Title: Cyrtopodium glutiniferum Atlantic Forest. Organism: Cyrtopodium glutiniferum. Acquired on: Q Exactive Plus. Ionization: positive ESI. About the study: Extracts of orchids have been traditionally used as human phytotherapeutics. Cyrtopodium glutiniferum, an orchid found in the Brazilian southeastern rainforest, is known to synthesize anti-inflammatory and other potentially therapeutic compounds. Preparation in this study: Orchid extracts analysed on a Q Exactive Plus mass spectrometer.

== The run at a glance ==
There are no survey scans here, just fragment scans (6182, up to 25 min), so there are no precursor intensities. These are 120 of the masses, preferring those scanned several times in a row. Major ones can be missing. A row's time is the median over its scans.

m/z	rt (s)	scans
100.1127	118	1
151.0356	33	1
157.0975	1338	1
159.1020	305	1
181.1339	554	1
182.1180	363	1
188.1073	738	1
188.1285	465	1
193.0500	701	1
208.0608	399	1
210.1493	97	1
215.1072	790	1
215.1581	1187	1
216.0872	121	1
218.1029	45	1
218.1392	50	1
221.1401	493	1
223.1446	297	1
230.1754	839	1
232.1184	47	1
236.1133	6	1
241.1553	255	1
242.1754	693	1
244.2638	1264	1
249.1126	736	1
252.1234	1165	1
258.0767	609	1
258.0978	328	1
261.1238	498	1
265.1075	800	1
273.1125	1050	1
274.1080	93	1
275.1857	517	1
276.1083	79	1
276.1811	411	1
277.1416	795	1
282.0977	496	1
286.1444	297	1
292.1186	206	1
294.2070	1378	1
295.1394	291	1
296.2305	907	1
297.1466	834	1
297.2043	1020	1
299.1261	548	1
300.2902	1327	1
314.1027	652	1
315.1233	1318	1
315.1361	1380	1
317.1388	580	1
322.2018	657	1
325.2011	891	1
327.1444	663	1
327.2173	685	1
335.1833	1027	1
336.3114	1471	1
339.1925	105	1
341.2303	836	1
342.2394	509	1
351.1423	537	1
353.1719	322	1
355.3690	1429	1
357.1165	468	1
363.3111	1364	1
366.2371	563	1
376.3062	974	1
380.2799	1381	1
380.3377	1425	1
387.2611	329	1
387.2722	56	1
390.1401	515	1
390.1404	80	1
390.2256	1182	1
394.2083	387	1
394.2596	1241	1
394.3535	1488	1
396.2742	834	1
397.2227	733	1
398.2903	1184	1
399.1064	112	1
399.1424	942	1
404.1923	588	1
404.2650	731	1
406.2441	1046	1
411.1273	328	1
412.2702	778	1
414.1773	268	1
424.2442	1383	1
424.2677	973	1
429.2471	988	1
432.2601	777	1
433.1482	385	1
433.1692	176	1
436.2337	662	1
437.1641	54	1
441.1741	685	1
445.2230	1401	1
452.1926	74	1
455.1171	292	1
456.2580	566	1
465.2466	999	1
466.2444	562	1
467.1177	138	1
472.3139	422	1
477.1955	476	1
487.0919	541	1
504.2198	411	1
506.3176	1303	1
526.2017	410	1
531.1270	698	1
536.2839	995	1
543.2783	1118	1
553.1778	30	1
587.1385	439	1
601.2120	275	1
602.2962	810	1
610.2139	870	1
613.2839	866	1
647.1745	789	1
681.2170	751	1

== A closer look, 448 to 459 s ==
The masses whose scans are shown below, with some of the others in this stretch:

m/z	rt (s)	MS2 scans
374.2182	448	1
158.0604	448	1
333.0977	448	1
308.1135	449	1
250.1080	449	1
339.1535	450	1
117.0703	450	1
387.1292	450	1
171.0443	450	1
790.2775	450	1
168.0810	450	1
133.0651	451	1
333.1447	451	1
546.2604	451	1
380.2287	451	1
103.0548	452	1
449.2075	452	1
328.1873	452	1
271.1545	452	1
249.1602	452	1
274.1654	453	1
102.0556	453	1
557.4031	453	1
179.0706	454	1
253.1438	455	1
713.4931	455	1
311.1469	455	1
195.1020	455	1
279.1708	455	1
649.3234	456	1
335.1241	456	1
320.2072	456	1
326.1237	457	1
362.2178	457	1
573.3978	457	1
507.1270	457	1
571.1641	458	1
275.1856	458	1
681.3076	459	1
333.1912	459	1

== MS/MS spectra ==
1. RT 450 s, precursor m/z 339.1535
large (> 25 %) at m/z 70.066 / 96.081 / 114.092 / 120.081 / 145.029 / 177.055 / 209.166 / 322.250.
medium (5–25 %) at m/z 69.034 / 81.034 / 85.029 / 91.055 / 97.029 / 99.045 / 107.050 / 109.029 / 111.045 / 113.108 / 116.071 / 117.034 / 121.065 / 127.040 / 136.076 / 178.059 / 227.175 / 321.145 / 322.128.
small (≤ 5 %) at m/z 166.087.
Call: Ion C14H24N2NaO6+, likely [M+Na]+ of C14H24N2O6; structure open. This scan alone may not settle the call.
Assigned peaks: 69.034 C4H5O+; 70.066 C4H8N+; 81.034 C5H5O+; 85.029 C4H5O2+; 91.055 C7H7+; 96.081 C6H10N+; 97.029 C5H5O2+; 99.045 C5H7O2+; 107.050 C7H7O+; 109.029 C6H5O2+; 111.045 C6H7O2+; 113.108 C6H13N2+; 114.092 C6H12NO+; 116.071 C5H10NO2+; 117.034 C8H5O+; 120.081 C8H10N+; 121.065 C8H9O+; 127.040 C6H7O3+; 136.076 C8H10NO+; 145.029 C9H5O2+; 166.087 C9H12NO2+; 177.055 C10H9O3+; 209.166 C12H21N2O+; 321.145 C14H22N2NaO5+ loss of H2O; 322.128 C14H21NNaO6+ loss of NH3

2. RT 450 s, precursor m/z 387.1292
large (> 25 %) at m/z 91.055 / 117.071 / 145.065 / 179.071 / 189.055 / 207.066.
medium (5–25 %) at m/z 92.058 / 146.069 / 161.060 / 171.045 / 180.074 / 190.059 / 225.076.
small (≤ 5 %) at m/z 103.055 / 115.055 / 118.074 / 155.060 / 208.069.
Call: Ion C17H23O10+, likely [M+H]+ of C17H22O10; structure open.
Assigned peaks: 91.055 C7H7+; 103.055 C8H7+; 115.055 C9H7+; 117.071 C9H9+; 145.065 C10H9O+; 161.060 C10H9O2+; 171.045 C11H7O2+; 179.071 C10H11O3+; 189.055 C11H9O3+; 207.066 C11H11O4+; 225.076 C11H13O5+

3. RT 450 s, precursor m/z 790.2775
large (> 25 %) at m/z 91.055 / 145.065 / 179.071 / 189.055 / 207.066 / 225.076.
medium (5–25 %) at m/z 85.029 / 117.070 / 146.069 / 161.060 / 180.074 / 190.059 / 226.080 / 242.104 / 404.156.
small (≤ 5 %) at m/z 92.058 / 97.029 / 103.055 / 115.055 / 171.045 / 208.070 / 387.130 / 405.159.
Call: Appears at about the same time as scan 2, and together they fit one molecule, C17H22O10, as [M+H]+ there and [2M+NH4]+ here. So this ion is probably C34H48NO20+.
Assigned peaks: 85.029 C4H5O2+; 91.055 C7H7+; 117.070 C9H9+; 145.065 C10H9O+; 161.060 C10H9O2+; 171.045 C11H7O2+; 179.071 C10H11O3+; 189.055 C11H9O3+; 207.066 C11H11O4+; 225.076 C11H13O5+; 242.104 C11H16NO5+

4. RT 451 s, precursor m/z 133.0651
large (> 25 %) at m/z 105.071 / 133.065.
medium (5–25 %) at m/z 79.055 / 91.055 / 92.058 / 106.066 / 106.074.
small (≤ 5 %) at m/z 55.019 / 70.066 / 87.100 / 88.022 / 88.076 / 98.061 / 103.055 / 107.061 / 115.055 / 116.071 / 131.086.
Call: Ion formula C9H9O+; adduct and structure open.
Assigned peaks: 55.019 C3H3O+ loss of C6H6; 79.055 C6H7+ loss of C3H2O; 91.055 C7H7+ loss of C2H2O; 103.055 C8H7+ loss of CH2O; 105.071 C8H9+ loss of CO; 115.055 C9H7+ loss of H2O; 133.065 C9H9O+ precursor

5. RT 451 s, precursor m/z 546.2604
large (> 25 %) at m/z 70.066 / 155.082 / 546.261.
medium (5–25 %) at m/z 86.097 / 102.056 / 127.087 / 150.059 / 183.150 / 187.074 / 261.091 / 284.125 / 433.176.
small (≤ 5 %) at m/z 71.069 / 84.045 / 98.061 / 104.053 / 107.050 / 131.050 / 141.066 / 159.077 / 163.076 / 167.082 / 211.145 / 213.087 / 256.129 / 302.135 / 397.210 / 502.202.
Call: Ion C23H40N5O8S+, likely [M+H]+ of C23H39N5O8S; structure open.
Assigned peaks: 70.066 C4H8N+; 86.097 C5H12N+; 102.056 C4H8NO2+; 127.087 C6H11N2O+; 131.050 C9H7O+; 150.059 C5H12NO2S+; 155.082 C7H11N2O2+; 183.150 C10H19N2O+; 284.125 C12H18N3O5+; 397.210 C18H29N4O6+; 433.176 C17H29N4O7S+; 546.261 C23H40N5O8S+ precursor

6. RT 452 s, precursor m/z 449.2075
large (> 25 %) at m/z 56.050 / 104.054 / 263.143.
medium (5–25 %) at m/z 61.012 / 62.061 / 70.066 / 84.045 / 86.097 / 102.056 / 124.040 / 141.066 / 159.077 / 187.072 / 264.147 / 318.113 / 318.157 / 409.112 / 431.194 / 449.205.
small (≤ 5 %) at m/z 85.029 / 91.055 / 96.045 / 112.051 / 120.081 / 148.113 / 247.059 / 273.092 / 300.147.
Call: Ion C18H33N4O7S+, likely [M+H]+ of C18H32N4O7S; structure open.
Assigned peaks: 56.050 C3H6N+; 61.012 C2H5S+; 62.061 C2H8NO+; 70.066 C4H8N+; 84.045 C4H6NO+; 85.029 C4H5O2+; 86.097 C5H12N+; 91.055 C7H7+; 96.045 C5H6NO+; 102.056 C4H8NO2+; 104.054 C4H10NS+; 112.051 C4H6N3O+; 120.081 C8H10N+; 124.040 C6H6NO2+; 141.066 C6H9N2O2+; 159.077 C6H11N2O3+; 187.072 C7H11N2O4+; 263.143 C11H23N2O3S+; 273.092 C11H17N2O4S+; 300.147 C14H22NO6+; 318.113 C12H20N3O5S+; 318.157 C14H24NO7+; 449.205 C18H33N4O7S+ precursor

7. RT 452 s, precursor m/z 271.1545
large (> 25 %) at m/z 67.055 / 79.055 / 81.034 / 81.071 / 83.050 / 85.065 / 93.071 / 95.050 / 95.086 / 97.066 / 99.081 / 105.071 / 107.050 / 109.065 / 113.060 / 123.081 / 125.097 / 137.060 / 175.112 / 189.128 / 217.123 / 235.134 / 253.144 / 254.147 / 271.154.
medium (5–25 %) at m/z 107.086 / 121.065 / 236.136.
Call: Ion C14H23O5+, likely [M+H]+ of C14H22O5; structure open.
Assigned peaks: 67.055 C5H7+; 79.055 C6H7+; 81.034 C5H5O+; 81.071 C6H9+; 83.050 C5H7O+; 85.065 C5H9O+; 93.071 C7H9+; 95.050 C6H7O+; 95.086 C7H11+; 97.066 C6H9O+; 99.081 C6H11O+; 105.071 C8H9+; 107.050 C7H7O+; 107.086 C8H11+; 109.065 C7H9O+; 113.060 C6H9O2+; 121.065 C8H9O+; 123.081 C8H11O+; 125.097 C8H13O+; 137.060 C8H9O2+; 175.112 C12H15O+; 189.128 C13H17O+; 217.123 C14H17O2+ loss of 3 H2O; 235.134 C14H19O3+ loss of 2 H2O; 253.144 C14H21O4+ loss of H2O; 271.154 C14H23O5+ precursor

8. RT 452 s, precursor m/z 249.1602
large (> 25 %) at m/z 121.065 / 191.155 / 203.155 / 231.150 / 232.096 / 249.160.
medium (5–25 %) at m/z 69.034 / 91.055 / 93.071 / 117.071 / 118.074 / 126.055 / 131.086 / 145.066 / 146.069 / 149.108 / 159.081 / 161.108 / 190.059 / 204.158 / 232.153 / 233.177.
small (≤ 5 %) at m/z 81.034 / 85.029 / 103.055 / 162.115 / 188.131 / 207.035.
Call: Ion formula C14H21N2O2+; adduct and structure open.
Assigned peaks: 69.034 C4H5O+; 81.034 C5H5O+; 85.029 C4H5O2+; 91.055 C7H7+; 93.071 C7H9+; 103.055 C8H7+; 117.071 C9H9+; 121.065 C8H9O+; 126.055 C6H8NO2+; 131.086 C10H11+; 145.066 C10H9O+; 149.108 C9H13N2+; 159.081 C11H11O+ loss of C3H10N2O; 161.108 C10H13N2+ loss of C4H8O2; 191.155 C12H19N2+ loss of C2H2O2; 203.155 C13H19N2+ loss of CH2O2; 231.150 C14H19N2O+ loss of H2O; 249.160 C14H21N2O2+ precursor

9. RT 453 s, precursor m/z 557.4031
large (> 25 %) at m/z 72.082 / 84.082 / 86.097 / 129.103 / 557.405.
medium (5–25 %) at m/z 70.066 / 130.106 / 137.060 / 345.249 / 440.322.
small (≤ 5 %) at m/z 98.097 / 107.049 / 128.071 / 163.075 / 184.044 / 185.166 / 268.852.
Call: Ion C27H53N6O6+, likely [M+H]+ of C27H52N6O6; structure open.
Assigned peaks: 70.066 C4H8N+; 72.082 C4H10N+; 84.082 C5H10N+; 86.097 C5H12N+; 129.103 C6H13N2O+; 137.060 C8H9O2+; 557.405 C27H53N6O6+ precursor

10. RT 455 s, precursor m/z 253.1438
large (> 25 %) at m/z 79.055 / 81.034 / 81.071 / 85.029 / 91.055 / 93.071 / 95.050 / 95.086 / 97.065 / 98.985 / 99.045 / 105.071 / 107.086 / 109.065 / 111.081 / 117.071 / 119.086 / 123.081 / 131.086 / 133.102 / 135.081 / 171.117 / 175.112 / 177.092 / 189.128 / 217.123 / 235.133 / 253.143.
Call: Appears at about the same time as scan 7, and the two masses fit one molecule, C14H22O5, as [M+H]+ there and [M+H-H2O]+ here. Going by this scan only: Neutral losses: H2O to 235.133, 2 H2O to 217.123, CH2O2 + H2O to 189.128, C6H10O4 to 107.086. Fragments with one fitting formula: 135.081 C9H11O+, 133.102 C10H13+, 131.086 C10H11+, 123.081 C8H11O+, 119.086 C9H11+, 117.071 C9H9+, 111.081 C7H11O+, 109.065 C7H9O+, 107.086 C8H11+, 105.071 C8H9+, 99.045 C5H7O2+, 97.065 C6H9O+, 95.086 C7H11+, 95.050 C6H7O+, 93.071 C7H9+, 91.055 C7H7+, 85.029 C4H5O2+, 81.071 C6H9+, 81.034 C5H5O+, 79.055 C6H7+. Commonly read as 91.055 (benzyl or tropylium), though other structures fit.

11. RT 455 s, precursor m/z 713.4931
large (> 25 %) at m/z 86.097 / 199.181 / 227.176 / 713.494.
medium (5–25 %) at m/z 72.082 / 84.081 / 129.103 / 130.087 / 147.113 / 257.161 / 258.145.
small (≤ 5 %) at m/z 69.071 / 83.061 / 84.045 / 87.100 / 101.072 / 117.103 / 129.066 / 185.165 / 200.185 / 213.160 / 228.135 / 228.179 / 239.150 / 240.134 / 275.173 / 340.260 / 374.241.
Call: Ion formula C34H65N8O8+; adduct and structure open. Class: Carboxylic acids and derivatives.
Assigned peaks: 72.082 C4H10N+; 84.045 C4H6NO+; 84.081 C5H10N+; 86.097 C5H12N+; 101.072 C4H9N2O+; 117.103 C5H13N2O+; 129.103 C6H13N2O+; 130.087 C6H12NO2+; 147.113 C6H15N2O2+; 185.165 C10H21N2O+; 199.181 C11H23N2O+; 227.176 C12H23N2O2+; 228.135 C10H18N3O3+; 258.145 C9H18N6O3+•; 713.494 C34H65N8O8+ precursor

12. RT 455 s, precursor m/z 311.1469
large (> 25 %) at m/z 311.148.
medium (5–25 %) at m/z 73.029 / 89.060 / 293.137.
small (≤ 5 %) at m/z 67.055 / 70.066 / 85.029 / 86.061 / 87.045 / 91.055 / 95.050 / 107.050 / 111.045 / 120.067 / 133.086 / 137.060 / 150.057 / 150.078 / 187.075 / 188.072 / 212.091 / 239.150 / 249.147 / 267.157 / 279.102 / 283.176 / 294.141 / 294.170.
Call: Neutral losses: H2O to 293.137. Fragments with one fitting formula: 107.050 C7H7O+, 91.055 C7H7+, 89.060 C4H9O2+, 73.029 C3H5O2+, 70.066 C4H8N+. Commonly read as 89.060 (polyethylene glycol unit), though other structures fit.

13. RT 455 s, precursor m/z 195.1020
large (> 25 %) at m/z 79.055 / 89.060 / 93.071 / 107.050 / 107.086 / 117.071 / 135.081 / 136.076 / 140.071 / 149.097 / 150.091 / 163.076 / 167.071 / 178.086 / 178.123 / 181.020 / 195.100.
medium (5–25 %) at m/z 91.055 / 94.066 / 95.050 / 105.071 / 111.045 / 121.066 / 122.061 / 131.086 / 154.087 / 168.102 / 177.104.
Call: Neutral losses: C2H4 to 167.071, CH4O to 163.076, CH2O2 to 149.097, C2H4O2 to 135.081. Fragments with one fitting formula: 154.087 C8H12NO2+, 149.097 C10H13O+, 140.071 C7H10NO2+, 136.076 C8H10NO+, 135.081 C9H11O+, 131.086 C10H11+, 122.061 C7H8NO+, 121.066 C8H9O+, 117.071 C9H9+, 111.045 C6H7O2+, 107.086 C8H11+, 107.050 C7H7O+, 105.071 C8H9+, 95.050 C6H7O+, 93.071 C7H9+, 91.055 C7H7+, 89.060 C4H9O2+, 79.055 C6H7+. Commonly read as 136.076 (tyrosine immonium), 91.055 (benzyl or tropylium), 89.060 (polyethylene glycol unit), though other structures fit.

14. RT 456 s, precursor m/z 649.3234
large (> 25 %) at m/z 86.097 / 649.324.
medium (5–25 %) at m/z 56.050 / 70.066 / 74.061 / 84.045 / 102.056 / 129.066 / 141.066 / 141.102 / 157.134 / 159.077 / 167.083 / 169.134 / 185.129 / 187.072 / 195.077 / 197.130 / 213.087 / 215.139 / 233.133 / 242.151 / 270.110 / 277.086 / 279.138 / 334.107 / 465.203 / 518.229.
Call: Fragments with one fitting formula: 169.134 C9H17N2O+, 167.083 C8H11N2O2+, 159.077 C6H11N2O3+, 157.134 C8H17N2O+, 129.066 C5H9N2O2+, 102.056 C4H8NO2+, 86.097 C5H12N+, 84.045 C4H6NO+, 74.061 C3H8NO+, 70.066 C4H8N+. Commonly read as 86.097 (leucine or isoleucine immonium), though other structures fit.

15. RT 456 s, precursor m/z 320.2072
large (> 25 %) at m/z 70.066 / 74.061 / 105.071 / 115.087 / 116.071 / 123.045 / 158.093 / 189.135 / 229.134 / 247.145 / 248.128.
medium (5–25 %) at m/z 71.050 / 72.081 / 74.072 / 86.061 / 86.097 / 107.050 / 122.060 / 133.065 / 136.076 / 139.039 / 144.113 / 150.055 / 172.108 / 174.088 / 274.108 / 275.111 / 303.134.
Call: Fragments with one fitting formula: 158.093 C6H12N3O2+, 116.071 C5H10NO2+, 115.087 C5H11N2O+, 107.050 C7H7O+, 105.071 C8H9+, 86.097 C5H12N+, 86.061 C4H8NO+, 74.072 C2H8N3+, 74.061 C3H8NO+, 72.081 C4H10N+, 71.050 C4H7O+, 70.066 C4H8N+. Commonly read as 70.066 (proline immonium), though other structures fit.

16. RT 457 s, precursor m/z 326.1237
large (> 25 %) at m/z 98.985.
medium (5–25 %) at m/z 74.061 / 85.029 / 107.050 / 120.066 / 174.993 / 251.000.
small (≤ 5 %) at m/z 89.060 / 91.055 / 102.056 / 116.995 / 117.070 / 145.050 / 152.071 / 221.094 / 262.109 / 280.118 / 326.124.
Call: Fragments with one fitting formula: 120.066 C4H10NO3+, 107.050 C7H7O+, 85.029 C4H5O2+, 74.061 C3H8NO+.

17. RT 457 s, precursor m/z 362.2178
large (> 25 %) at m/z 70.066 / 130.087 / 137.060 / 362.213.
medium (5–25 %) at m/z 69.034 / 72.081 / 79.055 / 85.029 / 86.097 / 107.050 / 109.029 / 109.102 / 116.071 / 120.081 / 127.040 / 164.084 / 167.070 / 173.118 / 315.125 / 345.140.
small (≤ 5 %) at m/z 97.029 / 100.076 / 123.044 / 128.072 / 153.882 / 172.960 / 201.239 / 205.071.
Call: Tentative formulas, best first: C17H32NO7+ 0.75. If C17H32NO7+: peaks explained: 205.071 C8H13O6+, 173.118 C9H17O3+, 167.070 C9H11O3+, 137.060 C8H9O2+, 127.040 C6H7O3+, 123.044 C7H7O2+, 109.102 C8H13+, 109.029 C6H5O2+, 107.050 C7H7O+, 97.029 C5H5O2+, 85.029 C4H5O2+, 79.055 C6H7+, 69.034 C4H5O+.

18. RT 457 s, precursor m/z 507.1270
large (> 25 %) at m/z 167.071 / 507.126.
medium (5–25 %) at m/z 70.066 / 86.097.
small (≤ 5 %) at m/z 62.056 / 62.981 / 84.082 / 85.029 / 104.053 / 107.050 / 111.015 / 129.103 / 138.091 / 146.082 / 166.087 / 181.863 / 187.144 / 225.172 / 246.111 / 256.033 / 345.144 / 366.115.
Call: Fragments with one fitting formula: 146.082 C6H12NO3+, 129.103 C6H13N2O+, 86.097 C5H12N+, 84.082 C5H10N+, 70.066 C4H8N+. Commonly read as 86.097 (leucine or isoleucine immonium), 70.066 (proline immonium), though other structures fit.

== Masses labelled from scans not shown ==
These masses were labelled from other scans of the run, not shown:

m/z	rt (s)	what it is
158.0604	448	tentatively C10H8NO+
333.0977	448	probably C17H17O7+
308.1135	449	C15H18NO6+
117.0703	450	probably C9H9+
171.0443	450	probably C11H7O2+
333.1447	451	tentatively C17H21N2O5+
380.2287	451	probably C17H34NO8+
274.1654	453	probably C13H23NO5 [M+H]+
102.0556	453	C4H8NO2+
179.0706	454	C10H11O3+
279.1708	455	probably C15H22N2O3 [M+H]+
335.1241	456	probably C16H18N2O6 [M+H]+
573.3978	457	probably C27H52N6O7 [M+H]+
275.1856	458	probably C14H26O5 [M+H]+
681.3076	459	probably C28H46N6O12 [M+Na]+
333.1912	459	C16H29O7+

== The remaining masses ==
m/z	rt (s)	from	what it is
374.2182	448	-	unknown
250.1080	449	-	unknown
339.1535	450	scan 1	probably C14H24N2O6 [M+Na]+
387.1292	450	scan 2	probably C17H22O10 [M+H]+
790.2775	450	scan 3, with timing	probably [2M+NH4]+ of the molecule that gives 387.1292 (C17H22O10)
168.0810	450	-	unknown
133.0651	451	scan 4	C9H9O+
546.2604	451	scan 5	probably C23H39N5O8S [M+H]+
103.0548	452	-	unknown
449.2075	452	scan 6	probably C18H32N4O7S [M+H]+
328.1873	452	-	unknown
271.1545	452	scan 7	probably C14H22O5 [M+H]+
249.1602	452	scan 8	C14H21N2O2+
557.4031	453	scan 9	probably C27H52N6O6 [M+H]+
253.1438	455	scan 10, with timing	probably [M+H-H2O]+ of the molecule that gives 271.1545 (C14H22O5)
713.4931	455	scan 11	C34H65N8O8+
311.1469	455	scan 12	unknown
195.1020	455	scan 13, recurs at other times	unknown (perhaps background, or a peak's tail)
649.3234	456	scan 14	unknown
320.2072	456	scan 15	unknown
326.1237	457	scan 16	unknown
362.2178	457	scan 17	unknown
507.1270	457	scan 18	unknown
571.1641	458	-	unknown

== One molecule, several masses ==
- At 450 s, 2 masses probably come from one molecule, C17H22O10: 387.1292 [M+H]+ and 790.2775 [2M+NH4]+.
- At 452 s, 2 masses probably come from one molecule, C14H22O5: 271.1545 [M+H]+ and 253.1438 [M+H-H2O]+.